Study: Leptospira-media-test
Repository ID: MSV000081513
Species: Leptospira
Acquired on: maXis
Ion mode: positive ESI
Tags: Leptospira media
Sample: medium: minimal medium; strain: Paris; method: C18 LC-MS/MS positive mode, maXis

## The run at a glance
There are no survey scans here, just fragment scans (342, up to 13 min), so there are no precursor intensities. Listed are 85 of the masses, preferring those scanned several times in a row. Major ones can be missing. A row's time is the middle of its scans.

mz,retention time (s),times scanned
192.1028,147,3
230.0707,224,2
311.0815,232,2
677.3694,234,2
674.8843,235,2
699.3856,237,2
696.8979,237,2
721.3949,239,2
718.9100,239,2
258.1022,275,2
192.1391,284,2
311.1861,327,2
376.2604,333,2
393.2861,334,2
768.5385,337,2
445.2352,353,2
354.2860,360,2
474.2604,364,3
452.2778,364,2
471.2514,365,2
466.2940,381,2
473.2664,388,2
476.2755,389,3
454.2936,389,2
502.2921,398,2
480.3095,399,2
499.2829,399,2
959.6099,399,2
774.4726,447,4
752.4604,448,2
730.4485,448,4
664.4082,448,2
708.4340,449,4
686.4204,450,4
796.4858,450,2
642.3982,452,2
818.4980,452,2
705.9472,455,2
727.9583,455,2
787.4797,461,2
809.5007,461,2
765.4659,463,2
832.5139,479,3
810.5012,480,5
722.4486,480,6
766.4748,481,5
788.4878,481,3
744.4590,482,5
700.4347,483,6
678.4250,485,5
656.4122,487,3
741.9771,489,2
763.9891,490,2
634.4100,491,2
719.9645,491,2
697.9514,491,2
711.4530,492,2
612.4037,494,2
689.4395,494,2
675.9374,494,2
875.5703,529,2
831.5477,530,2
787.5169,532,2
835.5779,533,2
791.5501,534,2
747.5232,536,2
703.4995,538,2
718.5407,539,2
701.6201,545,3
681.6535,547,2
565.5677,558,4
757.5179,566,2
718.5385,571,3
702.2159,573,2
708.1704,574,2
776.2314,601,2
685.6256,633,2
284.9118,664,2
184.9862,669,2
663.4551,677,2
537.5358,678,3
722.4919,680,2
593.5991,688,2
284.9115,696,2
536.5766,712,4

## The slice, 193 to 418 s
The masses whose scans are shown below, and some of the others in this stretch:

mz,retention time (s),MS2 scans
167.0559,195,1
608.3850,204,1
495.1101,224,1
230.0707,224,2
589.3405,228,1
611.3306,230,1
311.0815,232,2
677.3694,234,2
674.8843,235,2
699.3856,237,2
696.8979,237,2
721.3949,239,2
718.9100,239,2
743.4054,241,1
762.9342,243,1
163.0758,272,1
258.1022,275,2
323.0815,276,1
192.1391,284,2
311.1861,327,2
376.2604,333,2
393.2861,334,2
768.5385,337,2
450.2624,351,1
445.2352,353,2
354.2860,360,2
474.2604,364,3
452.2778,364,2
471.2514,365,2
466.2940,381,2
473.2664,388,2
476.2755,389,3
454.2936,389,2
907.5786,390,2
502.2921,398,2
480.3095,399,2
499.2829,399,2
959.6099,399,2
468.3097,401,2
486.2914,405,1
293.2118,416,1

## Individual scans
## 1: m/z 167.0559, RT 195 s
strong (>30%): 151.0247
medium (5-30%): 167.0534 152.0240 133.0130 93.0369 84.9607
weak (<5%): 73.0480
Ion formula C6H15OS2+; adduct and structure open. Another ion of the same compound would help confirm this. (p = 0.90).
Peak formulas, by exact mass: 151.0247 C5H11OS2+ (loss of CH4) | 93.0369 C3H9OS+ (loss of C3H6S)

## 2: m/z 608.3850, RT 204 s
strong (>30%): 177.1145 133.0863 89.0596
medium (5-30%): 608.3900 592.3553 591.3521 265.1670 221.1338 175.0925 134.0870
Ion formula C26H58NO14+; adduct and structure open. (p = 0.99).
Peak formulas, by exact mass: 608.3900 C26H58NO14+ (precursor) | 265.1670 C15H23NO3+• | 221.1338 C17H17+ | 177.1145 C11H15NO+• | 133.0863 C6H13O3+ | 89.0596 C4H9O2+

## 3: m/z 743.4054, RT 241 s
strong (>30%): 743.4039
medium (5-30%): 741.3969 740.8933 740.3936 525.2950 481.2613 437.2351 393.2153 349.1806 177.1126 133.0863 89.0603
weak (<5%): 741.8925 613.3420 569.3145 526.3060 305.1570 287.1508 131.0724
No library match. Formula: undetermined. Small ions: 133.0863 C6H13O3+, 89.0603 C4H9O2+. Possible markers: 133.0863 (polyethylene glycol unit), 89.0603 (polyethylene glycol unit).

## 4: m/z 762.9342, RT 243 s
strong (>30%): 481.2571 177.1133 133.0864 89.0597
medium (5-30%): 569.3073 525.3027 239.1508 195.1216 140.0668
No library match. Formula: undetermined. Small ions: 133.0864 C6H13O3+, 89.0597 C4H9O2+. Possible markers: 133.0864 (polyethylene glycol unit), 89.0597 (polyethylene glycol unit).

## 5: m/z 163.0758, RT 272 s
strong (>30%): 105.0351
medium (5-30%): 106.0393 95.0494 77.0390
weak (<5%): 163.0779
Ion formula C10H11O2+; adduct and structure open. Possibly formed in the source. Some main peaks are unassigned, so the spectrum may be mixed.

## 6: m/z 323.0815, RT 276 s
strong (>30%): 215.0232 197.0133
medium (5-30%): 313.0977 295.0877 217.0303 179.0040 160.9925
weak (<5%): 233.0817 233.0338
Likely metal adduct ion. (p = 0.58)

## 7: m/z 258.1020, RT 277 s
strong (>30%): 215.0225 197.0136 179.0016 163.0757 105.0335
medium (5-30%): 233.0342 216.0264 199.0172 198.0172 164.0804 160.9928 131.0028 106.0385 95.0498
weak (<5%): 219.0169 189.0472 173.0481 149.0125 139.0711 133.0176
Reads as calcium adduct ion (CaC10H20NO4+). (p = 0.52)

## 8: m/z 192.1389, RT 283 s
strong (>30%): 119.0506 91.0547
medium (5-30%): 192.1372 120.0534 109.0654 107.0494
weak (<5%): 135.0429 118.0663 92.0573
Ion formula C12H18NO+; adduct and structure open. This scan alone may not settle the call.

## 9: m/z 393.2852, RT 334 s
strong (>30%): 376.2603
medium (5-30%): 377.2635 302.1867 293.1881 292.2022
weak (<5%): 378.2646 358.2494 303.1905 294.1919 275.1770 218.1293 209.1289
Tentatively CC(C)(C)C(=O)Nc1cc(NC(=O)C(C)(C)C)cc(NC(=O)C(C)(C)C)c1 (C21H33N3O3, [M+NH4]+). (p = 0.67). Class: Benzene and substituted derivatives.
Peak formulas, by exact mass: 376.2603 C21H34N3O3+ (loss of NH3) | 293.1881 C16H25N2O3+ | 292.2022 C16H26N3O2+
Chance of each structure for C21H33N3O3 [M+NH4]+: CC(C)(C)C(=O)Nc1cc(NC(=O)C(C)(C)C)cc(NC(=O)C(C)(C)C)c1 0.67 | N-[3,5-bis(2-methylbutanoylamino)phenyl]-2-methylbutanamide, CCC(C)C(=O)Nc1cc(NC(=O)C(C)CC)cc(NC(=O)C(C)CC)c1 0.05 | something else 0.28

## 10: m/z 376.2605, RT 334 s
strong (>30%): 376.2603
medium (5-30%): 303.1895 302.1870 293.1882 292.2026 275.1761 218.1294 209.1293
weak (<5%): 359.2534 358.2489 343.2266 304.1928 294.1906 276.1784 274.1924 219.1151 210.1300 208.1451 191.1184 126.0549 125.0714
Comes out with scan 9, and together they fit one molecule, C21H33N3O3, as [M+NH4]+ there and [M+H]+ here. The ion is then C21H34N3O3+.
Peak formulas, by exact mass: 376.2603 C21H34N3O3+ (precursor) | 358.2489 C21H32N3O2+ (loss of H2O) | 302.1870 C17H24N3O2+ (loss of C4H10O) | 293.1882 C16H25N2O3+ (loss of C5H9N) | 292.2026 C16H26N3O2+ (loss of C5H8O) | 275.1761 C16H23N2O2+ | 274.1924 C16H24N3O+ | 218.1294 C12H16N3O+ | 209.1293 C11H17N2O2+ | 208.1451 C11H18N3O+ | 126.0549 C6H8NO2+ | 125.0714 C6H9N2O+

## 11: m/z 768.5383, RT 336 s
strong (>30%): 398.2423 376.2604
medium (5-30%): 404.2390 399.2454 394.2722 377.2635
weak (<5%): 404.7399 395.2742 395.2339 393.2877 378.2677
Comes out with scan 9, and the two masses fit one molecule, C21H33N3O3, as [M+NH4]+ there and [2M+NH4]+ here. Tentatively CC(C)(C)C(=O)Nc1cc(NC(=O)C(C)(C)C)cc(NC(=O)C(C)(C)C)c1 (C21H33N3O3, [2M+NH4]+). Another ion of the same compound would help confirm this. (p = 0.64).
Peak formulas, by exact mass: 404.2390 C30H30N+ | 376.2604 C21H34N3O3+

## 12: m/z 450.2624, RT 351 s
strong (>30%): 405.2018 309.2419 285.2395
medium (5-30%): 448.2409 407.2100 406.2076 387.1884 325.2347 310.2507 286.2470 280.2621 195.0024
[M+H]+ of LPE 16:2, C21H40NO7P (rule-based lipid annotation). The chain is known only by its carbons and double bonds.
Peak formulas, by exact mass: 310.2507 C15H37NO3P+ | 309.2419 C19H33O3+

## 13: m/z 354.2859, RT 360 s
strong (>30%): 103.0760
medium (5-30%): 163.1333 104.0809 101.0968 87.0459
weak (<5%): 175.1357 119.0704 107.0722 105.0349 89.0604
Likely formula C17H36O6 ([M+NH4]+, ion C17H40NO6+). (p = 0.90).
Peak formulas, by exact mass: 163.1333 C8H19O3+ | 119.0704 C5H11O3+ | 103.0760 C5H11O2+ | 101.0968 C6H13O+ | 89.0604 C4H9O2+
Chance of each structure for C17H36O6 [M+NH4]+: CCCCOCCOCCOCOCCOCCOCCCC 0.42 | something else 0.58

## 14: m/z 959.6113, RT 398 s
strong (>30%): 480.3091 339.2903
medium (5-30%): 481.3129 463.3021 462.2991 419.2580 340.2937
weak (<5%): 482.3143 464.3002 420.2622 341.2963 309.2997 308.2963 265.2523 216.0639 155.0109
Ion formula C46H93N2O14P2+; adduct and structure open. (p = 0.97).
Peak formulas, by exact mass: 480.3091 C23H47NO7P+ | 462.2991 C23H45NO6P+ | 339.2903 C21H39O3+ | 308.2963 C20H38NO+ | 216.0639 C5H15NO6P+

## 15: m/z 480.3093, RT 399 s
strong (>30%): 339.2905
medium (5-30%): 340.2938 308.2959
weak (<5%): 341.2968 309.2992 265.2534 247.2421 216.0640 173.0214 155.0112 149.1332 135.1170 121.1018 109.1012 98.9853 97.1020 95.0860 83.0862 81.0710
LPE 18:1, C23H46NO7P, [M+H]+; lysophosphatidylethanolamine by its class-specific fragments. Double-bond position and branching are not determined.
Peak formulas, by exact mass: 339.2905 C21H39O3+ | 308.2959 C20H38NO+ | 155.0112 C3H8O5P+

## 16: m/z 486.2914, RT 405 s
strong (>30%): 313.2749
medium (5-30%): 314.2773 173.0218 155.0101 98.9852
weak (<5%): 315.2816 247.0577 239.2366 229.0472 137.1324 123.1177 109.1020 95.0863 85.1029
Likely the lipid LPG 16:0 (C22H45O9P, [M+H]+). The selected precursor is its M+1 isotope peak. (p = 0.85)

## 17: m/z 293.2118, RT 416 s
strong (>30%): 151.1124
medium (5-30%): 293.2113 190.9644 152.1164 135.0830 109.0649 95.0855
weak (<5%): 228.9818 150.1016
Ion formula probably C18H29O3+. The call may need more than this one scan. (p = 0.62).
Peak formulas, by exact mass: 293.2113 C18H29O3+ (precursor) | 151.1124 C10H15O+ | 109.0649 C7H9O+ | 95.0855 C7H11+

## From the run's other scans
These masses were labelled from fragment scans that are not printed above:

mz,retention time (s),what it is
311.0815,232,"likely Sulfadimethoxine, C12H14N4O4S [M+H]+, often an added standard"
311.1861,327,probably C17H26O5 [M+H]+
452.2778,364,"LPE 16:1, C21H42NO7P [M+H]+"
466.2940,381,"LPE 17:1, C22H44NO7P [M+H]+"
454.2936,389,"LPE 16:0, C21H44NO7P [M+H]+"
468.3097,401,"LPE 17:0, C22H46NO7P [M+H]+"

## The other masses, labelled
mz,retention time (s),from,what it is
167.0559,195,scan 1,probably C6H15OS2+
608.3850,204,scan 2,C26H58NO14+
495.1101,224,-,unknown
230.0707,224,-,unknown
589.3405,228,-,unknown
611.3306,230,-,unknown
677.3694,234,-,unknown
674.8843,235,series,"likely a PEG-type polymer or detergent, in a series 44.026 Da apart in neutral mass"
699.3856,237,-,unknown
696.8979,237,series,"likely a PEG-type polymer or detergent, in a series 44.026 Da apart in neutral mass"
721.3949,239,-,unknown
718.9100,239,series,"likely a PEG-type polymer or detergent, in a series 44.026 Da apart in neutral mass"
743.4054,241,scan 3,unknown
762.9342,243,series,"likely a PEG-type polymer or detergent, in a series 44.026 Da apart in neutral mass"
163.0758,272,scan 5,probably C10H11O2+ (the spectrum may be mixed)
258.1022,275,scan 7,probably a calcium adduct ion
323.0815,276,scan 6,probably a metal adduct ion
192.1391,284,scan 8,probably C12H18NO+
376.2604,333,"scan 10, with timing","probably [M+H]+ of the molecule that gives 393.2861 (C21H33N3O3), usually a lab contaminant"
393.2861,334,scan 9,"tentatively CC(C)(C)C(=O)Nc1cc(NC(=O)C(C)(C)C)cc(NC(=O)C(C)(C)C)c1, C21H33N3O3 [M+NH4]+, usually a lab contaminant"
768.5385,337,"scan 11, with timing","probably [2M+NH4]+ of the molecule that gives 393.2861 (C21H33N3O3), usually a lab contaminant"
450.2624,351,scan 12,"LPE 16:2, C21H40NO7P [M+H]+"
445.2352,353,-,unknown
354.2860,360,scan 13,probably C17H36O6 [M+NH4]+
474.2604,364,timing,probably [M+Na]+ of the molecule that gives 452.2778 (LPE 16:1)
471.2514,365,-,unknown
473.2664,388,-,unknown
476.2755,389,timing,probably [M+Na]+ of the molecule that gives 454.2936 (LPE 16:0)
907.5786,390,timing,probably [2M+H]+ of the molecule that gives 454.2936 (LPE 16:0)
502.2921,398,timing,probably [M+Na]+ of the molecule that gives 480.3095 (LPE 18:1)
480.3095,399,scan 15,"LPE 18:1, C23H46NO7P [M+H]+"
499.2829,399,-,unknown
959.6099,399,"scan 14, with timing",probably [2M+H]+ of the molecule that gives 480.3095 (LPE 18:1)
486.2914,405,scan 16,perhaps an isotope peak of C22H46O9P+
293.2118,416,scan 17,tentatively C18H29O3+

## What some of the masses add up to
- At 334 s, 3 masses probably come from one molecule, tentatively CC(C)(C)C(=O)Nc1cc(NC(=O)C(C)(C)C)cc(NC(=O)C(C)(C)C)c1 (C21H33N3O3), usually a lab contaminant: 393.2861 [M+NH4]+, 376.2604 [M+H]+ and 768.5385 [2M+NH4]+.
- At 364 s, 2 masses probably come from one molecule, LPE 16:1 (C21H42NO7P): 452.2778 [M+H]+ and 474.2604 [M+Na]+.
- At 389 s, 3 masses probably come from one molecule, LPE 16:0 (C21H44NO7P): 454.2936 [M+H]+, 476.2755 [M+Na]+ and 907.5786 [2M+H]+.
- At 399 s, 3 masses probably come from one molecule, LPE 18:1 (C23H46NO7P): 480.3095 [M+H]+, 502.2921 [M+Na]+ and 959.6099 [2M+H]+.